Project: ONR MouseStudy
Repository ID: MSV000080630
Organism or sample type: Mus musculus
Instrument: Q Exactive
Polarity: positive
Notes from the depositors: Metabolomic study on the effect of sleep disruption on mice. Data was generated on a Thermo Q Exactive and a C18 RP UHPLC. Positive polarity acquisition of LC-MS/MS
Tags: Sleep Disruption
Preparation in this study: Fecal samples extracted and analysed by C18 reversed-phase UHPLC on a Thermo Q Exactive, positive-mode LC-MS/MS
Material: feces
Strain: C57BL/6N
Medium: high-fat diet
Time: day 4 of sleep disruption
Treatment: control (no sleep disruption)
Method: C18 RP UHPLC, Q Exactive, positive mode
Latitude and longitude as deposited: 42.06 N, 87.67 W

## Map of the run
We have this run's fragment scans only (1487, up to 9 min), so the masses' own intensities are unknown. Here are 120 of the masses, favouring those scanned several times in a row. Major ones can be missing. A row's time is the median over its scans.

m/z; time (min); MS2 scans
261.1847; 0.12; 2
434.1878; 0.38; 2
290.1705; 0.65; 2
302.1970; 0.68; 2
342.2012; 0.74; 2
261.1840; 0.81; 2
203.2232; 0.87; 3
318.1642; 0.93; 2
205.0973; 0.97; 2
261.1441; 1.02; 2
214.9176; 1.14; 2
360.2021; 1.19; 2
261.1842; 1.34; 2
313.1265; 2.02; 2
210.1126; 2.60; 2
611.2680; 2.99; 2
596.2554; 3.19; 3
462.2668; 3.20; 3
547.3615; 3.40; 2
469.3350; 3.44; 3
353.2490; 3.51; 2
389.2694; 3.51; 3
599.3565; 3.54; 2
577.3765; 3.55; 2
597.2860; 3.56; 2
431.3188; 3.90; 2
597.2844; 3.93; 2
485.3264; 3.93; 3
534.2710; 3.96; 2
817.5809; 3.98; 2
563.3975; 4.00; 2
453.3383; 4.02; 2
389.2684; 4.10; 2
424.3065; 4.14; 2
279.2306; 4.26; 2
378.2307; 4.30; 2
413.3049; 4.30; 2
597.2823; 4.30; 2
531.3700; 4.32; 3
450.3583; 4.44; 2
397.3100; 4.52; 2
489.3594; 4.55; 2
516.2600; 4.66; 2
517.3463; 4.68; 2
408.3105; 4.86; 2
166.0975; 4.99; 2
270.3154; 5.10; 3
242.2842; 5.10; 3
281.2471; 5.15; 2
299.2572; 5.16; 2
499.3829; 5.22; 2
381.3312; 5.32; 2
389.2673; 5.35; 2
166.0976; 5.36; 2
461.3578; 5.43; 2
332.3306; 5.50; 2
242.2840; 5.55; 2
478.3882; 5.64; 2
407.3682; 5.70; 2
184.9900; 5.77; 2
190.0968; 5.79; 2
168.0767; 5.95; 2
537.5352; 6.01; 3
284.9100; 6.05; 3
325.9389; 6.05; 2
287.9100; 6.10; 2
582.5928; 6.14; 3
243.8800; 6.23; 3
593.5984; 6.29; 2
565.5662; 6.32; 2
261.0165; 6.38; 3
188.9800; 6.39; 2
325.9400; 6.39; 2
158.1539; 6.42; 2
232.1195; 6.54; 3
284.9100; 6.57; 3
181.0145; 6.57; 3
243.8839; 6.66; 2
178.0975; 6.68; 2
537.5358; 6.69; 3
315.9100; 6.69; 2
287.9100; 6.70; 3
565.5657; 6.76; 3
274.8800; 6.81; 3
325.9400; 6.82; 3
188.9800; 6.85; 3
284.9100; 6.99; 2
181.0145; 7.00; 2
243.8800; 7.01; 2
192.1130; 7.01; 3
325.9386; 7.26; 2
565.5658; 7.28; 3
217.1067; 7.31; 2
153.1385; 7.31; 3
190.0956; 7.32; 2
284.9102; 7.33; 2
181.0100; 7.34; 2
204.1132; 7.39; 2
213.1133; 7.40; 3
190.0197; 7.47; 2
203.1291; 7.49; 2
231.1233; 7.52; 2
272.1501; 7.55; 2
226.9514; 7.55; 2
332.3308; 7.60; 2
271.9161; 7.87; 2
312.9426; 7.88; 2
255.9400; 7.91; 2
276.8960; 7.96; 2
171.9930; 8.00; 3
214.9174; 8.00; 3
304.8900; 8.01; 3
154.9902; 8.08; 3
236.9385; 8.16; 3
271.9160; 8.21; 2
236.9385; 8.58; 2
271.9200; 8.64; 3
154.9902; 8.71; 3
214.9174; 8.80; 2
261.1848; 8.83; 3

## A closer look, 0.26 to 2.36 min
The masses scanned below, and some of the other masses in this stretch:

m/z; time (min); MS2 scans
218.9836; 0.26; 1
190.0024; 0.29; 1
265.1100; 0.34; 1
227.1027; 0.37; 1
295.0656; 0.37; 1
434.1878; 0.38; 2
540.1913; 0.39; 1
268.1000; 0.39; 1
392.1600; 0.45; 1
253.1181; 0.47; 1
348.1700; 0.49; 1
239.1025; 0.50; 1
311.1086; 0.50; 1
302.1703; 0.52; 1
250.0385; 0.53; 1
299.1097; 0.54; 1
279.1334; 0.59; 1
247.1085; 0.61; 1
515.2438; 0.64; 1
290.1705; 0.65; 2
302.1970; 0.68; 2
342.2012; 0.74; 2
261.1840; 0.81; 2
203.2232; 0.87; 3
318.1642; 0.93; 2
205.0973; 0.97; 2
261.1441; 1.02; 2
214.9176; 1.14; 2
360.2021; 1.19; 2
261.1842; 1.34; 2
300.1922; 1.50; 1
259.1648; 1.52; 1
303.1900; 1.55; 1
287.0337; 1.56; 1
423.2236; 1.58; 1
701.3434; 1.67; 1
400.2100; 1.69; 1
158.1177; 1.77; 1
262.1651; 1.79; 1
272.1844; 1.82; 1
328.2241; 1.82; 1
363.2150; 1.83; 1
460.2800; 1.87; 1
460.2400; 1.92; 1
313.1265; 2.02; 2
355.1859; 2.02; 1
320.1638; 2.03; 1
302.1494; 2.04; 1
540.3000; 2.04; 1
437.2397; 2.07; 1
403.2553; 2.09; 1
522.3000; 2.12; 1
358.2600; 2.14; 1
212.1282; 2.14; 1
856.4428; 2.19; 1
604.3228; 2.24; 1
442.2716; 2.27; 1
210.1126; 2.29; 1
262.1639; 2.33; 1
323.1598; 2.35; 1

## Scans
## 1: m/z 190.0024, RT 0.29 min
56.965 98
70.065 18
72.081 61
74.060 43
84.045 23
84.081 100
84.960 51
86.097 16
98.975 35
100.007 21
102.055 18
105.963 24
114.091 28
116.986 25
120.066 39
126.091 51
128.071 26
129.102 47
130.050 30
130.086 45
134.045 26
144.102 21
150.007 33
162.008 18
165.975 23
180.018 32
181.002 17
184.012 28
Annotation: Mass differences fit CO to 162.008. No confident formula. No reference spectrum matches.

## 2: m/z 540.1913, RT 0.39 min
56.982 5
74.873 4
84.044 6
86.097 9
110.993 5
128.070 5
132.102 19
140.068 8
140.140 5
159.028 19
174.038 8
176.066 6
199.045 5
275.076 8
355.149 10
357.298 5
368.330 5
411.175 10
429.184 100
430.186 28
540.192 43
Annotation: By mass alone: 132.102 C6H14NO2+, 86.097 C5H12N+, 84.044 C4H6NO+. No confident formula. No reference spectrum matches.

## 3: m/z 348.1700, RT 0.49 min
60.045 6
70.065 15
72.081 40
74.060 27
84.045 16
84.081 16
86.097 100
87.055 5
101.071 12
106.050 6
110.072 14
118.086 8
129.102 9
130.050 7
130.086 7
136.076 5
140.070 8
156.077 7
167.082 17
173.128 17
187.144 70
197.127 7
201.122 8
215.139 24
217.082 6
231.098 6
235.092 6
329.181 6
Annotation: By mass alone: 167.082 C8H11N2O2+, 130.050 C5H8NO3+, 129.102 C6H13N2O+, 118.086 C5H12NO2+, 106.050 C3H8NO3+, 101.071 C4H9N2O+, 87.055 C3H7N2O+, 86.097 C5H12N+, 84.081 C5H10N+, 84.045 C4H6NO+, 74.060 C3H8NO+, 72.081 C4H10N+, 70.065 C4H8N+, 60.045 C2H6NO+. Often a marker: 86.097 (leucine or isoleucine immonium), 84.081 (lysine or pipecolate immonium), 84.045 (glutamate or glutamine fragment); isomers are possible. Candidate ion formulas, none certain: C13H26N5O4S+ 0.10. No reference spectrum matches.

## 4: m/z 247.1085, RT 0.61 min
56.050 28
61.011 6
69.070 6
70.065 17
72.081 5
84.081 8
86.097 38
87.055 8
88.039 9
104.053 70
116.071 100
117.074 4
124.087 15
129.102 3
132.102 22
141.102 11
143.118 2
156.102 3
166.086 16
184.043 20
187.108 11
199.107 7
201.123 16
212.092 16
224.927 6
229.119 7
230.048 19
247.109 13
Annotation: By mass alone: 124.087 C6H10N3+, 88.039 C3H6NO2+, 87.055 C3H7N2O+, 84.081 C5H10N+, 72.081 C4H10N+, 70.065 C4H8N+, 69.070 C5H9+, 56.050 C3H6N+. Often a marker: 70.065 (proline immonium); isomers are possible. No confident formula. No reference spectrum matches.

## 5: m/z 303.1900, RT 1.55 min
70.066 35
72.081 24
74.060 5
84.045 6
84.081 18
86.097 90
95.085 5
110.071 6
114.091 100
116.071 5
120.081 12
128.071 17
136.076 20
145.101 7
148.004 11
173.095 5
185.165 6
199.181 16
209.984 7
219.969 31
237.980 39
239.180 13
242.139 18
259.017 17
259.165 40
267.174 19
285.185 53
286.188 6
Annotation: By mass alone: 145.101 C11H13+, 128.071 C6H10NO2+, 120.081 C8H10N+, 116.071 C5H10NO2+, 114.091 C6H12NO+, 86.097 C5H12N+, 84.081 C5H10N+, 84.045 C4H6NO+, 72.081 C4H10N+, 70.066 C4H8N+. Often a marker: 86.097 (leucine or isoleucine immonium), 84.081 (lysine or pipecolate immonium), 70.066 (proline immonium); isomers are possible. No confident formula. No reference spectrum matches.

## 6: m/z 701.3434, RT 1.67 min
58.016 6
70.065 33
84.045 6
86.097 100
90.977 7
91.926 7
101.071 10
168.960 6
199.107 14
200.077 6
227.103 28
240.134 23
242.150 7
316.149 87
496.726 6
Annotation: By mass alone: 101.071 C4H9N2O+, 86.097 C5H12N+, 84.045 C4H6NO+, 70.065 C4H8N+. Often a marker: 86.097 (leucine or isoleucine immonium), 70.065 (proline immonium); isomers are possible. No confident formula. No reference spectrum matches.

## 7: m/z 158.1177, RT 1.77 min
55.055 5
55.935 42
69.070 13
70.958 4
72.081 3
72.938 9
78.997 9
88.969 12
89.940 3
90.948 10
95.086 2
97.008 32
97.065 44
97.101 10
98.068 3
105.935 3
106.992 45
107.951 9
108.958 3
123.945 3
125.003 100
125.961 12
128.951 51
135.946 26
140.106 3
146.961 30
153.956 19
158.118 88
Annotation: Tentative composition C8H16NO2+. The call may need more than this one scan. Some main peaks are unassigned, so the spectrum may be mixed.

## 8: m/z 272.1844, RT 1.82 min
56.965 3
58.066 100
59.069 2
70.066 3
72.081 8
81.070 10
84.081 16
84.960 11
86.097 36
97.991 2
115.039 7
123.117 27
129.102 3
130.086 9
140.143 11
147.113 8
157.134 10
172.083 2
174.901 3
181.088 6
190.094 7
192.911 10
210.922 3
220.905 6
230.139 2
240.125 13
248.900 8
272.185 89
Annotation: Ion C14H26NO4+, likely [M+H]+ of C14H25NO4; structure open. This scan alone may not settle the call. (p = 0.80).
Annotated peaks: 58.066 C3H8N+ | 72.081 C4H10N+ | 81.070 C6H9+ | 84.081 C5H10N+ | 86.097 C5H12N+ | 115.039 C5H7O3+ | 123.117 C9H15+ | 130.086 C6H12NO2+ | 140.143 C9H18N+ | 272.185 C14H26NO4+ (precursor)
Possible structures for C14H25NO4 [M+H]+ (probability): CC1(C)CC(OC(=O)CCCC(=O)O)CC(C)(C)N1, p=0.36 | COC(=O)CCC(=O)OC1CC(C)(C)NC(C)(C)C1, p=0.15 | CC(CC(=O)OC1CC(C)(C)NC(C)(C)C1)C(=O)O, p=0.04 | something else, p=0.45

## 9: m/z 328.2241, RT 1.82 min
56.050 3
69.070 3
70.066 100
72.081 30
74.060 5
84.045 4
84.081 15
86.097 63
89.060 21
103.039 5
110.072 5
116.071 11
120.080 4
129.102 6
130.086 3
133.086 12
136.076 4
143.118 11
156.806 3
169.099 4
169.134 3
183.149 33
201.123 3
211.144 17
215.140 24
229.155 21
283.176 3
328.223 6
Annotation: Ion C16H30N3O4+, likely [M+H]+ of C16H29N3O4; structure open. (p = 0.97).
Annotated peaks: 70.066 C4H8N+ | 72.081 C4H10N+ | 74.060 C3H8NO+ | 84.081 C5H10N+ | 86.097 C5H12N+ | 103.039 C4H7O3+ | 110.072 C5H8N3+ | 116.071 C5H10NO2+ | 129.102 C6H13N2O+ | 136.076 C8H10NO+ | 143.118 C7H15N2O+ | 183.149 C10H19N2O+ | 211.144 C11H19N2O2+ | 215.140 C10H19N2O3+ | 229.155 C11H21N2O3+ (C5H9NO lost) | 328.223 C16H30N3O4+ (precursor)

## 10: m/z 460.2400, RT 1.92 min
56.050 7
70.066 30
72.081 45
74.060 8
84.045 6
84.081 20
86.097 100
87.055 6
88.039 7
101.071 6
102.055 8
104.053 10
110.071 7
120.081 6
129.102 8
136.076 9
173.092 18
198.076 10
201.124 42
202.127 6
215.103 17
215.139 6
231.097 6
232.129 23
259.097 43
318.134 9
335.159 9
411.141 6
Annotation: Ion C19H34N5O8+, likely [M+H]+ of C19H33N5O8; structure open. This scan alone may not settle the call. (p = 0.84).
Annotated peaks: 56.050 C3H6N+ | 70.066 C4H8N+ | 72.081 C4H10N+ | 74.060 C3H8NO+ | 84.045 C4H6NO+ | 84.081 C5H10N+ | 86.097 C5H12N+ | 87.055 C3H7N2O+ | 88.039 C3H6NO2+ | 101.071 C4H9N2O+ | 102.055 C4H8NO2+ | 110.071 C5H8N3+ | 120.081 C8H10N+ | 129.102 C6H13N2O+ | 136.076 C8H10NO+ | 173.092 C7H13N2O3+ | 198.076 C9H12NO4+ | 201.124 C9H17N2O3+ | 215.103 C9H15N2O4+ | 215.139 C10H19N2O3+ | 231.097 C9H15N2O5+ | 232.129 C9H18N3O4+ | 318.134 C17H20NO5+ | 335.159 C17H23N2O5+

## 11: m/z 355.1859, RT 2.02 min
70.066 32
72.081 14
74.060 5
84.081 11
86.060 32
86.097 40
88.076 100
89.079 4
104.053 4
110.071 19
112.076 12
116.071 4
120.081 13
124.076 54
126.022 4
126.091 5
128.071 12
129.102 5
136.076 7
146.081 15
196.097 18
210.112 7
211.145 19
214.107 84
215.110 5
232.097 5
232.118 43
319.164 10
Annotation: Candidate ion formulas, none certain: C17H27N2O6+ 0.62. Under C17H27N2O6+: fragment formulas: 319.164 C17H23N2O4+, 232.118 C10H18NO5+, 214.107 C10H16NO4+, 211.145 C11H19N2O2+, 210.112 C11H16NO3+, 196.097 C10H14NO3+, 146.081 C6H12NO3+, 136.076 C8H10NO+, 129.102 C6H13N2O+, 128.071 C6H10NO2+, 126.091 C7H12NO+, 124.076 C7H10NO+, 120.081 C8H10N+, 116.071 C5H10NO2+, 112.076 C6H10NO+, 88.076 C4H10NO+, 86.097 C5H12N+, 86.060 C4H8NO+, 84.081 C5H10N+, 74.060 C3H8NO+, 72.081 C4H10N+, 70.066 C4H8N+. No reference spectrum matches.

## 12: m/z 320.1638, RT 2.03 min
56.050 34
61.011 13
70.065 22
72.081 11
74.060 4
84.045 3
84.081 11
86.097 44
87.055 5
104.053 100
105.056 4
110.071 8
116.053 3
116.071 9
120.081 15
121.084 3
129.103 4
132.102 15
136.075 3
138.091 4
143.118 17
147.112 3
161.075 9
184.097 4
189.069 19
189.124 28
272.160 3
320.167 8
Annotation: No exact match. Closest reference: met-val, CSCCC(N)C(=O)NC(C(=O)O)C(C)C ([M+H]+ 249.1267), shifted by +71.0371 (+C3H5NO). Ion C13H26N3O4S+, neutral C13H25N3O4S. The link is tentative.
Annotated peaks: 56.050 C3H6N+ | 61.011 C2H5S+ | 70.065 C4H8N+ | 72.081 C4H10N+ | 74.060 C3H8NO+ | 84.045 C4H6NO+ | 84.081 C5H10N+ | 86.097 C5H12N+ | 104.053 C4H10NS+ | 110.071 C5H8N3+ | 116.071 C5H10NO2+ | 120.081 C8H10N+ | 129.103 C6H13N2O+ | 136.075 C8H10NO+ | 138.091 C8H12NO+ | 143.118 C7H15N2O+ | 184.097 C9H14NO3+ | 189.124 C8H17N2O3+ | 272.160 C12H22N3O4+ (CH4S lost) | 320.167 C13H26N3O4S+ (precursor)

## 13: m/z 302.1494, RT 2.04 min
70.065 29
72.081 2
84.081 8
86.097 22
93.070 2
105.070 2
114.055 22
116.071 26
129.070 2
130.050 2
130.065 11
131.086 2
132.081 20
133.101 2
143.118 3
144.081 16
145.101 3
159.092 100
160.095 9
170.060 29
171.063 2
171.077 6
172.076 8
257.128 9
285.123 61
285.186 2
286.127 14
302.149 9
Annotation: C16H19N3O3, [M+H]+: trp-pro or an isomer (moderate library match). C1CCC(C(=O)O)N1C(=O)C(N)Cc1c[nH]c2ccccc12.
Annotated peaks: 132.081 C9H10N+ | 144.081 C10H10N+ | 159.092 C10H11N2+ | 170.060 C11H8NO+ | 257.128 C15H17N2O2+ (CH3NO lost) | 285.123 C16H17N2O3+ (NH3 lost) | 302.149 C16H20N3O3+ (precursor)

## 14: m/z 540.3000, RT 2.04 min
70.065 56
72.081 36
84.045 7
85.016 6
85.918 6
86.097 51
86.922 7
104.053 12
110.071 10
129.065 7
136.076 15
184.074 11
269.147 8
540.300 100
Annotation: By mass alone: 86.097 C5H12N+, 84.045 C4H6NO+, 72.081 C4H10N+, 70.065 C4H8N+. Often a marker: 70.065 (proline immonium); isomers are possible. No confident formula. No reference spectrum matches.

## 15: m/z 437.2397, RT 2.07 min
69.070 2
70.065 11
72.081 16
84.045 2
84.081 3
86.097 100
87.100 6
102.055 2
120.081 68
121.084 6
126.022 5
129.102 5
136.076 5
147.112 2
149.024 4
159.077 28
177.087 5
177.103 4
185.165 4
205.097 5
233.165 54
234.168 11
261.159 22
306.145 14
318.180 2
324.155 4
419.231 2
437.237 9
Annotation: Ion C21H33N4O6+, likely [M+H]+ of C21H32N4O6; structure open. (p = 0.98). Class: Polypeptides.
Annotated peaks: 70.065 C4H8N+ | 72.081 C4H10N+ | 86.097 C5H12N+ | 120.081 C8H10N+ | 129.102 C6H13N2O+ | 136.076 C8H10NO+ | 149.024 C8H5O3+ | 159.077 C6H11N2O3+ | 177.087 C6H13N2O4+ | 185.165 C10H21N2O+ | 205.097 C11H13N2O2+ | 233.165 C14H21N2O+ | 261.159 C15H21N2O2+ | 306.145 C15H20N3O4+ | 324.155 C15H22N3O5+ | 437.237 C21H33N4O6+ (precursor)
Possible structures for C21H32N4O6 [M+H]+ (probability): CC(C)CC(NC(=O)C(N)Cc1ccccc1)C(=O)NC(C)C(=O)NC(CO)C(=O)O (in silico), p=0.13 | CCC(C)C(NC(=O)C(N)Cc1ccccc1)C(=O)NC(C)C(=O)NC(CO)C(=O)O (in silico), p=0.04 | something else, p=0.83

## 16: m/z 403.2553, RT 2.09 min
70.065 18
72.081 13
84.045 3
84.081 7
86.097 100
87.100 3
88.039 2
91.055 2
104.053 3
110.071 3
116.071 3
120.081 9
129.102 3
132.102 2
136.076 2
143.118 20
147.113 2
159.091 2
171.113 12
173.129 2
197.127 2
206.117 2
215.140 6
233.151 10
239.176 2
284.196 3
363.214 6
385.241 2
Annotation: Ion C18H35N4O6+, likely [M+H]+ of C18H34N4O6; structure open. (p = 0.95). Class: Polypeptides.
Annotated peaks: 70.065 C4H8N+ | 72.081 C4H10N+ | 84.081 C5H10N+ | 86.097 C5H12N+ | 120.081 C8H10N+ | 143.118 C7H15N2O+ | 171.113 C8H15N2O2+ | 215.140 C10H19N2O3+ | 233.151 C10H21N2O4+

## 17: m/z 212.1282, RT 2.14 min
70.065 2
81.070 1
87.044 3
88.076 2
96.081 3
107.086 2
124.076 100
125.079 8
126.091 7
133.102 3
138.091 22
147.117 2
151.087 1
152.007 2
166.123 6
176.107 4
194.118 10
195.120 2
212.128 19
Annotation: Composition C11H18NO3+; not identified further. (p = 1.00).
Annotated peaks: 124.076 C7H10NO+ (C4H8O2 lost) | 126.091 C7H12NO+ (C4H6O2 lost) | 138.091 C8H12NO+ (C3H6O2 lost) | 166.123 C10H16NO+ (CH2O2 lost) | 176.107 C11H14NO+ (2 H2O lost) | 194.118 C11H16NO2+ (H2O lost) | 212.128 C11H18NO3+ (precursor)

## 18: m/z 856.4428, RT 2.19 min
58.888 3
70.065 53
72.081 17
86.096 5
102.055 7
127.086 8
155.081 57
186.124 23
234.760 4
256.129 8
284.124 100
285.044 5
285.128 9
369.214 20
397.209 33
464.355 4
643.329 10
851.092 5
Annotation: Ion C37H62N9O14+, likely [M+H]+ of C37H61N9O14; structure open. (p = 0.95).
Annotated peaks: 70.065 C4H8N+ | 72.081 C4H10N+ | 86.096 C5H12N+ | 102.055 C4H8NO2+ | 127.086 C6H11N2O+ | 155.081 C7H11N2O2+ | 186.124 C8H16N3O2+ | 256.129 C11H18N3O4+ | 284.124 C12H18N3O5+

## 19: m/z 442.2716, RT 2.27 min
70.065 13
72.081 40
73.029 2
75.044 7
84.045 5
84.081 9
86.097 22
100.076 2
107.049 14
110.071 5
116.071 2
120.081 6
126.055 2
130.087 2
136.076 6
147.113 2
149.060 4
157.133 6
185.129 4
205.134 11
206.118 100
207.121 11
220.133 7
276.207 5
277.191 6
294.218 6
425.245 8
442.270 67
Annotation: Ion C25H36N3O4+, likely [M+H]+ of C25H35N3O4; structure open. (p = 0.94). Class: Phenols.
Annotated peaks: 70.065 C4H8N+ | 72.081 C4H10N+ | 75.044 C3H7O2+ | 84.045 C4H6NO+ | 84.081 C5H10N+ | 86.097 C5H12N+ | 107.049 C7H7O+ | 110.071 C5H8N3+ | 120.081 C8H10N+ | 136.076 C8H10NO+ | 149.060 C9H9O2+ | 157.133 C8H17N2O+ | 185.129 C9H17N2O2+ | 205.134 C12H17N2O+ | 206.118 C12H16NO2+ | 220.133 C13H18NO2+ | 276.207 C16H26N3O+ | 277.191 C16H25N2O2+ | 294.218 C16H28N3O2+ | 425.245 C25H33N2O4+ (NH3 lost) | 442.270 C25H36N3O4+ (precursor)
Possible structures for C25H35N3O4 [M+H]+ (probability): NCCCCN(CCCNC(=O)CCc1ccc(O)cc1)C(=O)CCc1ccc(O)cc1 (in silico), p=0.17 | O=C(CCc1ccc(O)cc1)NCCCCNCCCNC(=O)CCc1ccc(O)cc1 (in silico), p=0.03 | something else, p=0.80

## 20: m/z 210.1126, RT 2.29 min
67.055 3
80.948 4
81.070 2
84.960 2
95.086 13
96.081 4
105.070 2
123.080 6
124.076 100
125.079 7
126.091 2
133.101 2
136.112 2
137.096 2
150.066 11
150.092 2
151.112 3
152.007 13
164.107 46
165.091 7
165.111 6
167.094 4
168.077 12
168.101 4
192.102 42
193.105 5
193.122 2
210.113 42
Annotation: Ion C11H16NO3+, likely [M+H]+ of C11H15NO3; structure open. (p = 0.76).
Annotated peaks: 95.086 C7H11+ | 123.080 C8H11O+ (C3H5NO2 lost) | 124.076 C7H10NO+ (C4H6O2 lost) | 164.107 C10H14NO+ (CH2O2 lost) | 165.091 C10H13O2+ (CH3NO lost) | 192.102 C11H14NO2+ (H2O lost) | 210.113 C11H16NO3+ (precursor)

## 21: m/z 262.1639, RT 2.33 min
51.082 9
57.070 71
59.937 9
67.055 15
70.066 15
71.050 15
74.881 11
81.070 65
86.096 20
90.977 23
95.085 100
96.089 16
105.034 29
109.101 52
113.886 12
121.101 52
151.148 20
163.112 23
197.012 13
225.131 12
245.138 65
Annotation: Composition C12H24NO5+; not identified further. (p = 0.98).
Annotated peaks: 57.070 C4H9+ | 67.055 C5H7+ | 71.050 C4H7O+ | 81.070 C6H9+ | 95.085 C7H11+ | 105.034 C7H5O+ | 109.101 C8H13+ | 121.101 C9H13+ | 151.148 C11H19+ | 163.112 C11H15O+ | 245.138 C12H21O5+ (NH3 lost)

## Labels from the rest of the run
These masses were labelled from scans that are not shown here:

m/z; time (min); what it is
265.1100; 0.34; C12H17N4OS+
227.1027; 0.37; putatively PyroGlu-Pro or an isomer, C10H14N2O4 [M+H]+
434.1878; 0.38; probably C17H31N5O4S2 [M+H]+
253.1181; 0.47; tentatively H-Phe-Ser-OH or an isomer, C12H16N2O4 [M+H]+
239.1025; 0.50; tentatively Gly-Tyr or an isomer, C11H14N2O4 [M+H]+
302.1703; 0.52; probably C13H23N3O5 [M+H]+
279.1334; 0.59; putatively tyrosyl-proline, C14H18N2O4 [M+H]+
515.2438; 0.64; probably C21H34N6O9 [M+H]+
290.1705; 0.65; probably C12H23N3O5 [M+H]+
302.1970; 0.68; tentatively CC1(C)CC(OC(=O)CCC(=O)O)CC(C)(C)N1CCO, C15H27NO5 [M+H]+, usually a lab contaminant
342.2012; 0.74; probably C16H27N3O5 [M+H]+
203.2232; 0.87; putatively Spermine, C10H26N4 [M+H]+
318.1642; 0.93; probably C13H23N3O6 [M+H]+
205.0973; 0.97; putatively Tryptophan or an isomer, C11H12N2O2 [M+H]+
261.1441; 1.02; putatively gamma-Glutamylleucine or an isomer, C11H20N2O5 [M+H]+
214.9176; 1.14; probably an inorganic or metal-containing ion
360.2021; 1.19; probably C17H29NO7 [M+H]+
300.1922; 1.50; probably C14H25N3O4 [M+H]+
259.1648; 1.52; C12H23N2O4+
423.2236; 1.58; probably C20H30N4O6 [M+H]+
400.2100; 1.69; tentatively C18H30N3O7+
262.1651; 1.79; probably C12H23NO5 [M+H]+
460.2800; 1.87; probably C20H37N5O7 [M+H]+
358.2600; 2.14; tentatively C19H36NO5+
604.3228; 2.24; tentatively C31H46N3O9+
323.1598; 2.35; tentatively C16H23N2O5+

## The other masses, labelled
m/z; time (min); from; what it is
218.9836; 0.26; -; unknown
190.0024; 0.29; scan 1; unknown
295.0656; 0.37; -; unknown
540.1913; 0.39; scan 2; unknown
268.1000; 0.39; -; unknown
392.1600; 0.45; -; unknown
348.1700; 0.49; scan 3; unknown
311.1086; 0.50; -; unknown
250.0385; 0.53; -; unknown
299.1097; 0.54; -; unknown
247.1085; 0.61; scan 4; unknown
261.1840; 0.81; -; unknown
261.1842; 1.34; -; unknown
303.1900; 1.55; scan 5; unknown
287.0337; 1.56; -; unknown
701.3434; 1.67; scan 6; unknown
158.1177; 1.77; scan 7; tentatively C8H16NO2+ (the spectrum may be mixed)
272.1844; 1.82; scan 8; probably C14H25NO4 [M+H]+
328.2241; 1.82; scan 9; probably C16H29N3O4 [M+H]+
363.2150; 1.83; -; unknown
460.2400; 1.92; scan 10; probably C19H33N5O8 [M+H]+
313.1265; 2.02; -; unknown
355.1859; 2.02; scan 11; unknown
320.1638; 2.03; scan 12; probably C13H25N3O4S [M+H]+
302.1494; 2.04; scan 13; tentatively trp-pro or an isomer, C16H19N3O3 [M+H]+
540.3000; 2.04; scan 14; unknown
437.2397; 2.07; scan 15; probably C21H32N4O6 [M+H]+
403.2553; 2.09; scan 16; probably C18H34N4O6 [M+H]+
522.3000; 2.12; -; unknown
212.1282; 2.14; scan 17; C11H18NO3+
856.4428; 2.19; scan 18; probably C37H61N9O14 [M+H]+
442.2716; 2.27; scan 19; probably C25H35N3O4 [M+H]+
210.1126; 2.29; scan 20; probably C11H15NO3 [M+H]+
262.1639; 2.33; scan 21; C12H24NO5+